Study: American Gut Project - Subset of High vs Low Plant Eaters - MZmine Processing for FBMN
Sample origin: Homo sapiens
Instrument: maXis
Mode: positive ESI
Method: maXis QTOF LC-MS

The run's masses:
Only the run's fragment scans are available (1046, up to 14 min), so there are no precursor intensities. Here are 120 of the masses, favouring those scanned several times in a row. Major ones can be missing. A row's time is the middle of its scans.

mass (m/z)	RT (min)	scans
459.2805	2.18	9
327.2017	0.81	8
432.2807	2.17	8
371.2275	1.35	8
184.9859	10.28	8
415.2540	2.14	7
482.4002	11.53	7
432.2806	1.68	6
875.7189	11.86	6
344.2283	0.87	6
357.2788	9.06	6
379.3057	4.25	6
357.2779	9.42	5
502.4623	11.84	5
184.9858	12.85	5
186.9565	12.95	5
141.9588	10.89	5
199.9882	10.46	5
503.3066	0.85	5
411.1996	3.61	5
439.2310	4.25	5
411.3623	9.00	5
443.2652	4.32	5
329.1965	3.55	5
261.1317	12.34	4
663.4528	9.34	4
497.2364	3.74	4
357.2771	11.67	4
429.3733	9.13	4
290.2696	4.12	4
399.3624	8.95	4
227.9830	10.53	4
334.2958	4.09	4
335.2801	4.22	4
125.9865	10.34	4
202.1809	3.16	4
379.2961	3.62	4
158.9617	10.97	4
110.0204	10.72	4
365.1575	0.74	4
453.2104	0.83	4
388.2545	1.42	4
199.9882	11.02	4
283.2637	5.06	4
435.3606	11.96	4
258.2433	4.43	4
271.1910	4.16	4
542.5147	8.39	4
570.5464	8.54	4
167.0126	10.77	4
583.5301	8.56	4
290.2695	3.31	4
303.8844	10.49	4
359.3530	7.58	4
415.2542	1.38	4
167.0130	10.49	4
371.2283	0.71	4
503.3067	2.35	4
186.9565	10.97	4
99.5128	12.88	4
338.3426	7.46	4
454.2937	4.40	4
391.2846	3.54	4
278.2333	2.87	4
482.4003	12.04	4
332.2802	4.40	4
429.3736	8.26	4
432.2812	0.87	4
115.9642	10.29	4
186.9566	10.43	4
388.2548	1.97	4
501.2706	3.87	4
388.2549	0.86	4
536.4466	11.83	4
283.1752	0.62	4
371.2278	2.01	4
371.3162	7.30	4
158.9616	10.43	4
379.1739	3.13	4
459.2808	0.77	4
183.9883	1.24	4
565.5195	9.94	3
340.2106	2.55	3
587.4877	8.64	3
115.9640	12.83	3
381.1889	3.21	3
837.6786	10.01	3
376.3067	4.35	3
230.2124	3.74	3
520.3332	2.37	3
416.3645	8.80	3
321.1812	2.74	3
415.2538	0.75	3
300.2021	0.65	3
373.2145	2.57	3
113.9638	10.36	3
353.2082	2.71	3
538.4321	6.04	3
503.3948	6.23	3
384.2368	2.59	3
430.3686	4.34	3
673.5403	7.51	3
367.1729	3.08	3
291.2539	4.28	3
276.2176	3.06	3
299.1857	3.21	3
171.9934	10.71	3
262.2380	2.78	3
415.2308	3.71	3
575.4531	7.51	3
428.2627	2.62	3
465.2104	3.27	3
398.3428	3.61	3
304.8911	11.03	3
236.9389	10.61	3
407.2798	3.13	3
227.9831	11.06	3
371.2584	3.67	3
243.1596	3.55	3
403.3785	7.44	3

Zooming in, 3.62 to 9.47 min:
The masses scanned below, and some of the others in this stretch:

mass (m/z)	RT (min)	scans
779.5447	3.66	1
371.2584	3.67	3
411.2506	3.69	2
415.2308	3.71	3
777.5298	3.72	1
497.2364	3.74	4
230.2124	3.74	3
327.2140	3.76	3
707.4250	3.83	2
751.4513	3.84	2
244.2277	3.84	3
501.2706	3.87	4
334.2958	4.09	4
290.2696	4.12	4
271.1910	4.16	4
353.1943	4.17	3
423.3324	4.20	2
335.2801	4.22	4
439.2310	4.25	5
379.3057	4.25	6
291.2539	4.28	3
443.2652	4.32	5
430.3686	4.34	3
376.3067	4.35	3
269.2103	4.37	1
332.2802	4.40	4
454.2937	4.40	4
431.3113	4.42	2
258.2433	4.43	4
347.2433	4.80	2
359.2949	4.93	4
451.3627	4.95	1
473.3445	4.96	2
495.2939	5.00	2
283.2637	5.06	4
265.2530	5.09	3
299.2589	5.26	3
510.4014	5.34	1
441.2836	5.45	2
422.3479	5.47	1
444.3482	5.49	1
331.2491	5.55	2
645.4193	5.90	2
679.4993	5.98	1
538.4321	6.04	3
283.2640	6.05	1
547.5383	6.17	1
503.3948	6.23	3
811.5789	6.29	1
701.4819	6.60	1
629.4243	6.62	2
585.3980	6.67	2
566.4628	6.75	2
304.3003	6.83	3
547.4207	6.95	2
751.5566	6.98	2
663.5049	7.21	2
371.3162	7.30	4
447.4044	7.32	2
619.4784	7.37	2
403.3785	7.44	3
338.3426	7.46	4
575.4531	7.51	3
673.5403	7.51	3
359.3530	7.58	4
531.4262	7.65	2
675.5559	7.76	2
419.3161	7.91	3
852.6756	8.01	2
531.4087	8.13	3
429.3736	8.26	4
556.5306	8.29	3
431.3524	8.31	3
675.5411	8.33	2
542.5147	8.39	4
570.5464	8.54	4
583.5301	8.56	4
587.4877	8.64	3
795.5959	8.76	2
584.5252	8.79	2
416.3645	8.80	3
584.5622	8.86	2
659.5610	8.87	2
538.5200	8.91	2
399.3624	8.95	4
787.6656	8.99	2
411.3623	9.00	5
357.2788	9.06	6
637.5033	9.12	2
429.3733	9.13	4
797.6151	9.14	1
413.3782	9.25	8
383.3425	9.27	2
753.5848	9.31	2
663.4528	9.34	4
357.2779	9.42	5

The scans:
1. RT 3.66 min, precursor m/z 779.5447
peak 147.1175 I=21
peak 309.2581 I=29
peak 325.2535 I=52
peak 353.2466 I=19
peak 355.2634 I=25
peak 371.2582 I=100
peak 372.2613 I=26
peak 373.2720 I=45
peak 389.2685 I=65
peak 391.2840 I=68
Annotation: Formula: undetermined. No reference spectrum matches.

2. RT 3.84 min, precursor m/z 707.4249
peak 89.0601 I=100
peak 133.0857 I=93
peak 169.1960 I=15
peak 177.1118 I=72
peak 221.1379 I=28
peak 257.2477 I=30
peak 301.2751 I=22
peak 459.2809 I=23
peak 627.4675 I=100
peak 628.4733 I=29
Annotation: C32H67O14S+; most likely C32H66O14S as [M+H]+. No structure assigned. (p = 0.81). Class: Organic sulfuric acids and derivatives.
Annotated peaks: 89.0601 C4H9O2+ | 133.0857 C6H13O3+ | 169.1960 C12H25+ | 177.1118 C8H17O4+ | 221.1379 C10H21O5+ | 257.2477 C16H33O2+ | 459.2809 C20H43O11+ | 627.4675 C32H67O11+

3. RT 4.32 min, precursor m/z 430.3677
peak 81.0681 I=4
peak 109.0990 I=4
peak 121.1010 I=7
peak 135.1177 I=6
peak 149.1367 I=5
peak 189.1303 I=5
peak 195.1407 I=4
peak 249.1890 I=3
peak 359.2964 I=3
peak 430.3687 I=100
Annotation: Ion formula probably C28H48NO2+.

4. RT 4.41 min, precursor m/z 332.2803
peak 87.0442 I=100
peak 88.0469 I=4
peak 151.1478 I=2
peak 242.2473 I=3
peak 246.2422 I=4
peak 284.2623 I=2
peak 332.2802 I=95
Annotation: Ion formula probably C18H38NO4+. (p = 0.65).
Annotated peaks: 87.0442 C4H7O2+ | 332.2802 precursor

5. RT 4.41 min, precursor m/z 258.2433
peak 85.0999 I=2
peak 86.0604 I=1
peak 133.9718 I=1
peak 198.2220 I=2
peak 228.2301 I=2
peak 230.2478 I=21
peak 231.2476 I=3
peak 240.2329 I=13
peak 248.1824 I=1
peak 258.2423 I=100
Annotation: Ion formula probably C15H32NO2+. This scan alone may not settle the call. (p = 0.84).
Annotated peaks: 86.0604 C4H8NO+ | 198.2220 C13H28N+ | 230.2478 C14H32NO+ | 240.2329 C15H30NO+ | 258.2423 precursor

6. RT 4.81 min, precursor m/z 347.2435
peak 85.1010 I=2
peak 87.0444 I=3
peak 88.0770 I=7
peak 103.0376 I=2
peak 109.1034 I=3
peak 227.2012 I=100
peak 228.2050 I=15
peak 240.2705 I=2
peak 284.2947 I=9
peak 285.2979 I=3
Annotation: Candidate ion formulas, none certain: C18H35O6+, score 0.23. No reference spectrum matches.

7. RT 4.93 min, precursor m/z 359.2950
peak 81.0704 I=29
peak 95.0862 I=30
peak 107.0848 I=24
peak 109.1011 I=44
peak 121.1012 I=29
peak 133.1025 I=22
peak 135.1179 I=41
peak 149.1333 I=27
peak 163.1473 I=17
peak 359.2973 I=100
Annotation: By mass alone: 121.1012 C9H13+, 109.1011 C8H13+, 81.0704 C6H9+. Formula: undetermined. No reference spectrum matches.

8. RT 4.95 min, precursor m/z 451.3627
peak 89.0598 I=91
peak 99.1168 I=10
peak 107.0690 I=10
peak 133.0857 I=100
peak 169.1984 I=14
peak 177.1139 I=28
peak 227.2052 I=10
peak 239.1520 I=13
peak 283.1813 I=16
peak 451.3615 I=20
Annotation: [M+H]+ of C24H50O7; a weak lead is Hexaethylene glycol monododecyl ether, CCCCCCCCCCCCOCCOCCOCCOCCOCCOCCO or something close to it. (p = 0.51). Class: Organooxygen compounds. This scan alone may not settle the call.
Possible structures for C24H50O7 [M+H]+ (probability): Hexaethylene glycol monododecyl ether, CCCCCCCCCCCCOCCOCCOCCOCCOCCOCCO, p=0.37 | something else, p=0.63
Annotated peaks: 99.1168 C7H15+ | 451.3615 precursor

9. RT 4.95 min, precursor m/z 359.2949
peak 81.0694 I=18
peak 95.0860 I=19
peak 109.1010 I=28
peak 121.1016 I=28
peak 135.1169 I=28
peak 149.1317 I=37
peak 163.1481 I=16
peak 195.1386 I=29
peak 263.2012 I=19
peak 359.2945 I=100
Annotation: [M+H-H2O]+ of C24H40O3; best candidate, uncertain: Lithocholic acid, CC(CCC(=O)O)C1CCC2C3CCC4CC(O)CCC4(C)C3CCC12C. (p = 0.58). Class: Steroids and steroid derivatives.
Possible structures for C24H40O3 [M+H-H2O]+ (probability): Lithocholic acid, CC(CCC(=O)O)C1CCC2C3CCC4CC(O)CCC4(C)C3CCC12C, p=0.58 | CC(CCC(=O)O)C1CCC2C3CCC4CCCC(O)C4(C)C3CCC12C, p=0.04 | 7alpha-Hydroxy-5beta-cholan-24-oic Acid, CC(CCC(=O)O)C1CCC2C3C(O)CC4CCCCC4(C)C3CCC12C, p=0.03 | something else, p=0.35
Annotated peaks: 81.0694 C6H9+ | 95.0860 C7H11+ | 109.1010 C8H13+ | 121.1016 C9H13+ | 135.1169 C10H15+ | 149.1317 C11H17+ | 163.1481 C12H19+ | 195.1386 C12H19O2+ | 263.2012 C17H27O2+ | 359.2945 precursor

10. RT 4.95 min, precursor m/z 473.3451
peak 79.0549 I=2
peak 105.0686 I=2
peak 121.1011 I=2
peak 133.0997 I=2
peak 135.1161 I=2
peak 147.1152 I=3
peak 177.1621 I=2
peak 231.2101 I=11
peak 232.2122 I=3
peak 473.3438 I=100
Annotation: Comes out with scan 8, and the two masses fit one molecule, C24H50O7, as [M+H]+ there and [M+Na]+ here. [M+Na]+ of C24H50O7; a weak lead is Hexaethylene glycol monododecyl ether, CCCCCCCCCCCCOCCOCCOCCOCCOCCOCCO or something close to it. (p = 0.52). Class: Organooxygen compounds. Another ion of the same compound would help confirm this.
Annotated peaks: 79.0549 C6H7+ | 121.1011 C9H13+ | 135.1161 C10H15+ | 231.2101 C17H27+ | 473.3438 precursor

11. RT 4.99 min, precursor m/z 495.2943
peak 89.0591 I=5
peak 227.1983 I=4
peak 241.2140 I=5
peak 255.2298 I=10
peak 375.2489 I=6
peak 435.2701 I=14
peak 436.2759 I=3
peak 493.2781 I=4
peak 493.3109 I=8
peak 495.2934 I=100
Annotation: Ion formula probably C25H44NaO8+. This scan alone may not settle the call.

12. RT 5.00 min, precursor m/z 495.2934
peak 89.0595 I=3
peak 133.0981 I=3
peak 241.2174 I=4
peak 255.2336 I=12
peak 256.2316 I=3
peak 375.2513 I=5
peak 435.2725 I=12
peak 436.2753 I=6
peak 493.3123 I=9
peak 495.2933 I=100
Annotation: Ion formula probably C25H44NaO8+.

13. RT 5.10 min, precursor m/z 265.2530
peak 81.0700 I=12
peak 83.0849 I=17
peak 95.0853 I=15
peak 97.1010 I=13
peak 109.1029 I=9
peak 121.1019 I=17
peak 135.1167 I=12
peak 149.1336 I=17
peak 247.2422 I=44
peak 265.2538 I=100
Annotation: The ion is C18H33O+. (p = 1.00). Class: Fatty Acyls.
Annotated peaks: 81.0700 C6H9+ | 83.0849 C6H11+ | 95.0853 C7H11+ | 97.1010 C7H13+ | 121.1019 C9H13+ | 135.1167 C10H15+ | 247.2422 C18H31+ | 265.2538 precursor

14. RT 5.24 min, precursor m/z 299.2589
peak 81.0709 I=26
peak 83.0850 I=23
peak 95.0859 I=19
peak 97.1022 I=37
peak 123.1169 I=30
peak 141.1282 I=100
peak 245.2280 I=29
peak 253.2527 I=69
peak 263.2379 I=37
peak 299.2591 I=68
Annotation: C18H35O3+; most likely C18H34O3 as [M+H]+. No structure assigned. (p = 0.88). Class: Fatty Acyls.
Possible structures for C18H34O3 [M+H]+ (probability): 10-Oxooctadecanoic acid, CCCCCCCCC(=O)CCCCCCCCC(=O)O, p=0.26 | FA 18:1+1O, CCCCCCCCC1OC1CCCCCCCC(=O)O, p=0.05 | something else, p=0.69
Annotated peaks: 81.0709 C6H9+ | 83.0850 C6H11+ | 95.0859 C7H11+ | 97.1022 C7H13+ | 123.1169 C9H15+ | 141.1282 C9H17O+ | 253.2527 C17H33O+ | 263.2379 C18H31O+ | 299.2591 precursor

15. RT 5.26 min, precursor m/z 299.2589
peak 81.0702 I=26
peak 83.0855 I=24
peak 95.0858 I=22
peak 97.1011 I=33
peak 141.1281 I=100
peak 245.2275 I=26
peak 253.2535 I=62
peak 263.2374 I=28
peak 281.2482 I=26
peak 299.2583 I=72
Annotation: C18H35O3+; most likely C18H34O3 as [M+H]+. No structure assigned. (p = 0.89). Class: Fatty Acyls.
Possible structures for C18H34O3 [M+H]+ (probability): 10-Oxooctadecanoic acid, CCCCCCCCC(=O)CCCCCCCCC(=O)O, p=0.26 | FA 18:1+1O, CCCCCCCCC1OC1CCCCCCCC(=O)O, p=0.05 | something else, p=0.69
Annotated peaks: 81.0702 C6H9+ | 83.0855 C6H11+ | 95.0858 C7H11+ | 97.1011 C7H13+ | 141.1281 C9H17O+ | 245.2275 C18H29+ | 253.2535 C17H33O+ | 263.2374 C18H31O+ | 281.2482 C18H33O2+ | 299.2583 precursor

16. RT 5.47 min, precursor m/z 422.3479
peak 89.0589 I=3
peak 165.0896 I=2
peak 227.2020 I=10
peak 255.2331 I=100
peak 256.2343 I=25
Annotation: The ion is C22H48NO6+. Some main peaks are unassigned, so the spectrum may be mixed.

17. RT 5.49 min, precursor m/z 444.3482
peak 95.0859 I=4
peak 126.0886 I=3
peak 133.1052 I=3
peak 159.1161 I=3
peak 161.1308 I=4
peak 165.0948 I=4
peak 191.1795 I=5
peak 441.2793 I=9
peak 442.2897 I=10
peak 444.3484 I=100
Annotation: Ion formula probably C28H46NO3+. This scan alone may not settle the call.

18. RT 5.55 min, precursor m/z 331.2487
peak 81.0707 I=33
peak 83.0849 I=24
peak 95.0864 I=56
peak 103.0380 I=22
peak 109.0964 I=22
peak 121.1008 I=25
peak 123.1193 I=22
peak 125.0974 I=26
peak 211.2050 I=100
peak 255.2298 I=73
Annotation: Ion formula probably C18H35O5+.

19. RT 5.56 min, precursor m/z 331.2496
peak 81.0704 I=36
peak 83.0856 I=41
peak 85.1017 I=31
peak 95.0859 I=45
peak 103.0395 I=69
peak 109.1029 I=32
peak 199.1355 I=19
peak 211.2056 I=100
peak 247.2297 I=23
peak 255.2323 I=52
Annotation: By mass alone: 103.0395 C4H7O3+, 95.0859 C7H11+, 85.1017 C6H13+, 83.0856 C6H11+, 81.0704 C6H9+. Formula: undetermined. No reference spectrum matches.

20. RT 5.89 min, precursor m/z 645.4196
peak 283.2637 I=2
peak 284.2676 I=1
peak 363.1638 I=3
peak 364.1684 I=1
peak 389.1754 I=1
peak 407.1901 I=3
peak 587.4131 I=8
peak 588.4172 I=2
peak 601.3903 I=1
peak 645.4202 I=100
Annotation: Likely CCCCCCCCCCCCCCCC(=O)OCCOCCOCCOCCOCCOCCOCCOCC(=O)O or a close isomer (C32H62O11, [M+Na]+). (p = 0.74). Class: Carboxylic acids and derivatives.
Annotated peaks: 283.2637 C18H35O2+ | 363.1638 C14H28NaO9+ | 587.4131 C30H60NaO9+ | 645.4202 precursor

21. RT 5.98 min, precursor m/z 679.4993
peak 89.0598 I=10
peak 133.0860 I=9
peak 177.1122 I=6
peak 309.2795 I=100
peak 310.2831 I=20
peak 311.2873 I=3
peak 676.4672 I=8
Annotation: By mass alone: 133.0860 C6H13O3+, 89.0598 C4H9O2+. Formula: undetermined. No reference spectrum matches.

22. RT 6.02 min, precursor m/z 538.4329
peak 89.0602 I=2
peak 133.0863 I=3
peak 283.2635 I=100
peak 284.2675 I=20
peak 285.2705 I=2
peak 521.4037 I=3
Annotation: Likely CCCCCCCCCCCCCCCC(=O)OCCOCCOCCOCCOCCOCCO or a close isomer (C28H56O8, [M+NH4]+). (p = 0.72). Class: Fatty Acyls.
Annotated peaks: 283.2635 C18H35O2+

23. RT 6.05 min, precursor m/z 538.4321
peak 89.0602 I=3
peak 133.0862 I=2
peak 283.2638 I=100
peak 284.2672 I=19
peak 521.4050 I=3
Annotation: Likely CCCCCCCCCCCCCCCC(=O)OCCOCCOCCOCCOCCOCCO or a close isomer (C28H56O8, [M+NH4]+). (p = 0.72). Class: Fatty Acyls.
Annotated peaks: 283.2638 C18H35O2+

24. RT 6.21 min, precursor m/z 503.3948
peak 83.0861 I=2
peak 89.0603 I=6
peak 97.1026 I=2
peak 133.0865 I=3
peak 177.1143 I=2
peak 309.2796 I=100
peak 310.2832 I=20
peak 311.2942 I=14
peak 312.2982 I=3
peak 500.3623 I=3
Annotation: C28H55O7+; most likely C28H54O7 as [M+H]+. No structure assigned. (p = 0.81). Class: Fatty Acyls.
Annotated peaks: 309.2796 C20H37O2+ | 311.2942 C20H39O2+

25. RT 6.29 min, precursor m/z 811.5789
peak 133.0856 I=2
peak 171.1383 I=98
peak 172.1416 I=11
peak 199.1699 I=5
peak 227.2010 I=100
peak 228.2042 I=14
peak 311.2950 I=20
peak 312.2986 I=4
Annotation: Likely CCCCCCCCCCCC(=O)OCCOCCOCCOCCOCCOCCOCCOCCOCCOCCOCCOC(=O)CCCCCCC or a close isomer (C42H82O14, [M+H]+). (p = 0.72).
Annotated peaks: 171.1383 C10H19O2+ | 199.1699 C12H23O2+ | 227.2010 C14H27O2+ | 311.2950 C20H39O2+

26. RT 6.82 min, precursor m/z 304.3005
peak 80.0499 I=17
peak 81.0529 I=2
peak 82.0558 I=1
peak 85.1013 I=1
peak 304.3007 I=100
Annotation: Likely Cetylpyridinium, CCCCCCCCCCCCCCCC[n+]1ccccc1 or a close isomer (C21H38N, [M]+). (p = 0.84). Class: Pyridines and derivatives.
Possible structures for C21H38N [M]+ (probability): Cetylpyridinium, CCCCCCCCCCCCCCCC[n+]1ccccc1, p=0.48 | something else, p=0.52
Annotated peaks: 80.0499 C5H6N+ | 304.3007 precursor

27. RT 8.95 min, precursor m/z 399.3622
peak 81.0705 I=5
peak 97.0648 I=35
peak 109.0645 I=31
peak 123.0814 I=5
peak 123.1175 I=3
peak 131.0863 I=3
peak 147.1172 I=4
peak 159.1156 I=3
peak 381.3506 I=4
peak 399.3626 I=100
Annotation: [M+H]+ of C28H46O; best candidate, uncertain: campest-4-en-3-one, CC(C)C(C)CCC(C)C1CCC2C3CCC4=CC(=O)CCC4(C)C3CCC12C. (p = 0.67). Class: Steroids and steroid derivatives.
Possible structures for C28H46O [M+H]+ (probability): campest-4-en-3-one, CC(C)C(C)CCC(C)C1CCC2C3CCC4=CC(=O)CCC4(C)C3CCC12C, p=0.67 | CCC(C)CCCC(C)C1CCC2C3CCC4=CC(=O)CCC4(C)C3CCC12C, p=0.03 | something else, p=0.30
Annotated peaks: 81.0705 C6H9+ | 97.0648 C6H9O+ | 109.0645 C7H9O+ | 123.0814 C8H11O+ | 123.1175 C9H15+ | 131.0863 C10H11+ | 147.1172 C11H15+ | 381.3506 C28H45+ | 399.3626 precursor

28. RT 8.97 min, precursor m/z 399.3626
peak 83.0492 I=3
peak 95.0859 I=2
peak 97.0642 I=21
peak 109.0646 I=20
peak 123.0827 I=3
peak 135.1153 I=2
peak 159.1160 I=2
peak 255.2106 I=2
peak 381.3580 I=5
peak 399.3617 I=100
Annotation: [M+H]+ of C28H46O; best candidate, uncertain: campest-4-en-3-one, CC(C)C(C)CCC(C)C1CCC2C3CCC4=CC(=O)CCC4(C)C3CCC12C. (p = 0.68). Class: Steroids and steroid derivatives.
Possible structures for C28H46O [M+H]+ (probability): campest-4-en-3-one, CC(C)C(C)CCC(C)C1CCC2C3CCC4=CC(=O)CCC4(C)C3CCC12C, p=0.68 | CCC(C)CCCC(C)C1CCC2C3CCC4=CC(=O)CCC4(C)C3CCC12C, p=0.03 | something else, p=0.29
Annotated peaks: 83.0492 C5H7O+ | 95.0859 C7H11+ | 97.0642 C6H9O+ | 109.0646 C7H9O+ | 159.1160 C12H15+ | 255.2106 C19H27+ | 399.3617 precursor

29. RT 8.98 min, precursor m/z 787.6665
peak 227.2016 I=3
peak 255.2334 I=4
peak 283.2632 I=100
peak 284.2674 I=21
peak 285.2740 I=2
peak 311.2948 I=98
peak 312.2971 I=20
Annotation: [M+H]+ of C46H90O9; a weak lead is CCCCCCCCCCCCCCCCCC(=O)OCCOCCOCCOCCOCCOCCOC(=O)CCCCCCCCCCCCCCC or something close to it. (p = 0.65).
Annotated peaks: 283.2632 C18H35O2+ | 311.2948 C20H39O2+

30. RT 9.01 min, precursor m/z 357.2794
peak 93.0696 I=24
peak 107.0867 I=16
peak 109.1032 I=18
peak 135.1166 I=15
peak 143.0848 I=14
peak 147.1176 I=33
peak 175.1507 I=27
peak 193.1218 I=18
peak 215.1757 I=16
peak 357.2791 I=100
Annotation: The ion is C24H37O2+. Possibly formed in the source.

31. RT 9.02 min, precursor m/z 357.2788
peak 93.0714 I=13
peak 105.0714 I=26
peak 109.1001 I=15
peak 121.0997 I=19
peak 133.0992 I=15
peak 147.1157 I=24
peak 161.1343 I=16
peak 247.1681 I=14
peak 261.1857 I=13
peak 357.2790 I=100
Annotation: The ion is C24H37O2+. Possibly formed in the source.

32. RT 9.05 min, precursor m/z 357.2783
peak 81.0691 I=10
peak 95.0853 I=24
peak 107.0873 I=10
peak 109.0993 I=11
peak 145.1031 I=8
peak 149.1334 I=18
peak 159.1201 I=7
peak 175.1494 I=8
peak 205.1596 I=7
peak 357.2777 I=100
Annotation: Ion formula probably C24H37O2+.

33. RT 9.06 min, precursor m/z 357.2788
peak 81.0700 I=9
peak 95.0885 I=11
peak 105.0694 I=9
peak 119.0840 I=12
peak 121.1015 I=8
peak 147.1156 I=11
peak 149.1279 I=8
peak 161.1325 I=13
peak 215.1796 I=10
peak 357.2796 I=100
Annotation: The ion is C24H37O2+.

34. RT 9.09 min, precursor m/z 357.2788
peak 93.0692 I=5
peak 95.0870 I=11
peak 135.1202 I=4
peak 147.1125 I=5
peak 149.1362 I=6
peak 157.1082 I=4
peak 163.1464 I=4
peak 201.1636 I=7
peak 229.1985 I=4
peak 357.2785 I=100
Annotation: The ion is C24H37O2+.

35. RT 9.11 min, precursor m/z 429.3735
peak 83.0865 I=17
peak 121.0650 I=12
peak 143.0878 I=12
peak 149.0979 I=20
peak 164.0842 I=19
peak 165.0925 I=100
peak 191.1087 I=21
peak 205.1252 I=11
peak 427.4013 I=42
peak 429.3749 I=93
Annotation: The ion is C29H49O2+.

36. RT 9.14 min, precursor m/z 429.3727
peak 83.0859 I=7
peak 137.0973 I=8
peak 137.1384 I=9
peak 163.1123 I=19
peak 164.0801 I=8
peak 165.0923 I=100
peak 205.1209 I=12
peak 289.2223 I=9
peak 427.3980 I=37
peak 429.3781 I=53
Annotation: By mass alone: 163.1123 C11H15O+, 83.0859 C6H11+. Formula: undetermined. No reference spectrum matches.

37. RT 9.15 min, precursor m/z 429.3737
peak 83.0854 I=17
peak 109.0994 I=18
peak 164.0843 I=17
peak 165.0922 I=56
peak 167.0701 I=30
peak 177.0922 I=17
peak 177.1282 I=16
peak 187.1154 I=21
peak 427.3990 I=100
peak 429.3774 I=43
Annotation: The ion is C29H49O2+. This scan alone may not settle the call.

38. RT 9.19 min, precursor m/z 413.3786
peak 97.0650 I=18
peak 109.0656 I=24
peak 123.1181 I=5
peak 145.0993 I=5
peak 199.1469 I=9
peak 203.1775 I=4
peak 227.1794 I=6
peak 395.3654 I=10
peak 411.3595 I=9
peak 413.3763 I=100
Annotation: C29H49O+; most likely C29H48O as [M+H]+. No structure assigned.

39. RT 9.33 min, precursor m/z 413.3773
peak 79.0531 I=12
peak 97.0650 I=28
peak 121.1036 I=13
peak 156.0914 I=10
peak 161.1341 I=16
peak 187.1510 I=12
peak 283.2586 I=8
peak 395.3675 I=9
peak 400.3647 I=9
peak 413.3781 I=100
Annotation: Ion formula probably C29H49O+.

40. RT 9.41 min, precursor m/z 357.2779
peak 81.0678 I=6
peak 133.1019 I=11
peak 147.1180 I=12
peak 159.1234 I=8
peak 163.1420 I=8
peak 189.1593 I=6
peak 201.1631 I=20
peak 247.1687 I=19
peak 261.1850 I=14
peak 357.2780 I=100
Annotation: Ion formula probably C24H37O2+.

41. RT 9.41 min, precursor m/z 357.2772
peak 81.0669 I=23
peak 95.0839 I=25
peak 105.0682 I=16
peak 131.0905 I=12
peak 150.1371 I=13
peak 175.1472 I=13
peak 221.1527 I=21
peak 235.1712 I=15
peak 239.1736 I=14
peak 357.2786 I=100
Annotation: Formula: undetermined. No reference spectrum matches.

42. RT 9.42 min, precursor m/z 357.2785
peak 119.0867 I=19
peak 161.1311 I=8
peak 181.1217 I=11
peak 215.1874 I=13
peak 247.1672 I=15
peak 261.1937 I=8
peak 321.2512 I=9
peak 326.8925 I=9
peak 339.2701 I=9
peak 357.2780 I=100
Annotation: The ion is C24H37O2+. This scan alone may not settle the call.

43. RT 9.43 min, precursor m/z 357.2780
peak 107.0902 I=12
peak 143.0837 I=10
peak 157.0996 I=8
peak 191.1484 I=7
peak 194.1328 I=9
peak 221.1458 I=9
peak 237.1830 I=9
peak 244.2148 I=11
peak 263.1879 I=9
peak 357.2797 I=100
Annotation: Ion formula probably C24H37O2+. This scan alone may not settle the call.

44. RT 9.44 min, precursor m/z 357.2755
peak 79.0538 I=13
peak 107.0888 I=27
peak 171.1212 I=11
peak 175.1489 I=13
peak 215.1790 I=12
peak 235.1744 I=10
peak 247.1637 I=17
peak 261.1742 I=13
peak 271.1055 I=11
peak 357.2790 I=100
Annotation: By mass alone: 79.0538 C6H7+. Formula: undetermined. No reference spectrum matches.

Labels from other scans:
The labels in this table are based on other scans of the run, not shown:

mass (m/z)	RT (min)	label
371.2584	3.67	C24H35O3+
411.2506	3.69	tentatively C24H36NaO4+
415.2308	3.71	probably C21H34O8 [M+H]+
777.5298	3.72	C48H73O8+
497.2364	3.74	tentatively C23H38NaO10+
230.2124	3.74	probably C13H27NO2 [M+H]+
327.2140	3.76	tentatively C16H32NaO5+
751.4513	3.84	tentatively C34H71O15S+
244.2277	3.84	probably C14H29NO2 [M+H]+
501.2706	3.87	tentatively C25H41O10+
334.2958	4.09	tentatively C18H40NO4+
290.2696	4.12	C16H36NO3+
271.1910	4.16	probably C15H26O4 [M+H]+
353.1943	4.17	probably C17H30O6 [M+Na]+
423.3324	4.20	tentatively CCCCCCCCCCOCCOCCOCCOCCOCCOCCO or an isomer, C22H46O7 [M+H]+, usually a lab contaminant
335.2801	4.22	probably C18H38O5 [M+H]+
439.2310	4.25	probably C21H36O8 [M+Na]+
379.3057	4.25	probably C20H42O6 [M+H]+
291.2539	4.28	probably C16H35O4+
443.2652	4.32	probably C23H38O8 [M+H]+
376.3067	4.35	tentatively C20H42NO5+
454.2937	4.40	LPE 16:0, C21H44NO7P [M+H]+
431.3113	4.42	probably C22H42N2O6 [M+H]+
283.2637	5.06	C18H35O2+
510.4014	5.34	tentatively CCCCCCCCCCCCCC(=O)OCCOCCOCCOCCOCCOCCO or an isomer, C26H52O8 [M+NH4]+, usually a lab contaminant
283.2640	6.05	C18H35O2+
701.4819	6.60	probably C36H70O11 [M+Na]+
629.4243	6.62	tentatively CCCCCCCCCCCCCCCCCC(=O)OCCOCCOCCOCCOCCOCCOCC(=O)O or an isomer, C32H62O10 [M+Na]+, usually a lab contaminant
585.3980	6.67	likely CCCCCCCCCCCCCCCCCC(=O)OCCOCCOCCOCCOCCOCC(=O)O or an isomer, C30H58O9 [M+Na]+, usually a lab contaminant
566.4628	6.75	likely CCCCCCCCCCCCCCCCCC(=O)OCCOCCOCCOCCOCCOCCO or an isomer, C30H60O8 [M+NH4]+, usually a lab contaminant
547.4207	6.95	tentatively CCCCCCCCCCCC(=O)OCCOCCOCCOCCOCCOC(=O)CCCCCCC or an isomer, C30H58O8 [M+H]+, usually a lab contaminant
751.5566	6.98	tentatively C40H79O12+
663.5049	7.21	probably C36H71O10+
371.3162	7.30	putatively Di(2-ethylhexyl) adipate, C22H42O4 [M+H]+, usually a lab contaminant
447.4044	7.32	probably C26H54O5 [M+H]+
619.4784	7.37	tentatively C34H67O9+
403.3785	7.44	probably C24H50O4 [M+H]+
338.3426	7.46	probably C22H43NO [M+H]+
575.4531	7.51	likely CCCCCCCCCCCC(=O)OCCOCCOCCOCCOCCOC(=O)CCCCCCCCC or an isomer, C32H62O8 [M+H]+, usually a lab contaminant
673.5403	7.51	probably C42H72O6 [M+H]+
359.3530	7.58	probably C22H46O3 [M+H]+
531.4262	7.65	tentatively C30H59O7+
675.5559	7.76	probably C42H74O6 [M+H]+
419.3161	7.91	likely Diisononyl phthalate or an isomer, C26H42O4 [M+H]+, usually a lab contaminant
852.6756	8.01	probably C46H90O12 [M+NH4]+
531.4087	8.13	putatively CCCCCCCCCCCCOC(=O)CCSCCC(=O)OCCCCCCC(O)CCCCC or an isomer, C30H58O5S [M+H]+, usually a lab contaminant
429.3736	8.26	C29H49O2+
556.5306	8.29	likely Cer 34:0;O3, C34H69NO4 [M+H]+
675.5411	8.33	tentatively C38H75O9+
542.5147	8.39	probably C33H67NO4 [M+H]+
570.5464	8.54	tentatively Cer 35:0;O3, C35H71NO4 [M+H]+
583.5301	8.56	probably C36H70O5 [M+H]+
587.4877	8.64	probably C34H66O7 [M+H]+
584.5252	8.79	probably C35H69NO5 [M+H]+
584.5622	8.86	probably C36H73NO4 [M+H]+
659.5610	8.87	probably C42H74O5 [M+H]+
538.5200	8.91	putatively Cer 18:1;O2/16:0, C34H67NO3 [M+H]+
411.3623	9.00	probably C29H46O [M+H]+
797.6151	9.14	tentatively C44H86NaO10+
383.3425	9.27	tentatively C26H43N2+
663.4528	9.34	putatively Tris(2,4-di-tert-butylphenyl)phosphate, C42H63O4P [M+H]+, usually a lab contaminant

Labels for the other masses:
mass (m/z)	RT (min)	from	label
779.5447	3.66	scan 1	no label
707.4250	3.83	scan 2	probably C32H66O14S [M+H]+
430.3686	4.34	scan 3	tentatively C28H48NO2+
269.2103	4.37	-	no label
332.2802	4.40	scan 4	tentatively C18H38NO4+
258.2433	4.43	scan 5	tentatively C15H32NO2+
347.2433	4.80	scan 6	no label
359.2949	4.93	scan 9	tentatively Lithocholic acid, C24H40O3 [M+H-H2O]+
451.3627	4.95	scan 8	tentatively Hexaethylene glycol monododecyl ether or an isomer, C24H50O7 [M+H]+, usually a lab contaminant
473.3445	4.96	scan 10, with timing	probably [M+Na]+ of the molecule that gives 451.3627 (tentatively Hexaethylene glycol monododecyl ether or an isomer), usually a lab contaminant
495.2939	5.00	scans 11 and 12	tentatively C25H44NaO8+
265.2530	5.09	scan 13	C18H33O+
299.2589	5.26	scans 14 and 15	probably C18H34O3 [M+H]+
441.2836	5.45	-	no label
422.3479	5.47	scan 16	probably C22H48NO6+ (the spectrum may be mixed)
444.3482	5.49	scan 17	tentatively C28H46NO3+
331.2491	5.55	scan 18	tentatively C18H35O5+
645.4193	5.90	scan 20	likely CCCCCCCCCCCCCCCC(=O)OCCOCCOCCOCCOCCOCCOCCOCC(=O)O or an isomer, C32H62O11 [M+Na]+, usually a lab contaminant
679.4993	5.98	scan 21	no label
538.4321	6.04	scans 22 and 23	likely CCCCCCCCCCCCCCCC(=O)OCCOCCOCCOCCOCCOCCO or an isomer, C28H56O8 [M+NH4]+, usually a lab contaminant
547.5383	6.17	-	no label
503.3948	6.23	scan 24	probably C28H54O7 [M+H]+
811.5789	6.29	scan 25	likely CCCCCCCCCCCC(=O)OCCOCCOCCOCCOCCOCCOCCOCCOCCOCCOCCOC(=O)CCCCCCC or an isomer, C42H82O14 [M+H]+, usually a lab contaminant
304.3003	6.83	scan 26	likely Cetylpyridinium or an isomer, C21H38N [M]+, usually a lab contaminant
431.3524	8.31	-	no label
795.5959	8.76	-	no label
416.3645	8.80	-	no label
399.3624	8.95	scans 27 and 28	tentatively campest-4-en-3-one, C28H46O [M+H]+
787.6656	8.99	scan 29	tentatively CCCCCCCCCCCCCCCCCC(=O)OCCOCCOCCOCCOCCOCCOC(=O)CCCCCCCCCCCCCCC or an isomer, C46H90O9 [M+H]+, usually a lab contaminant
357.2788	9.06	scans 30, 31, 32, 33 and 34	probably C24H37O2+
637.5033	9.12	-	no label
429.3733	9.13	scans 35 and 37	probably C29H49O2+
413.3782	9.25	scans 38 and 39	probably C29H48O [M+H]+
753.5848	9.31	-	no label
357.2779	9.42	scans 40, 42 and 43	tentatively C24H37O2+

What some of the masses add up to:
- At 4.95 min, 2 masses probably come from one molecule, tentatively Hexaethylene glycol monododecyl ether or an isomer (C24H50O7), usually a lab contaminant: 451.3627 [M+H]+ and 473.3445 [M+Na]+.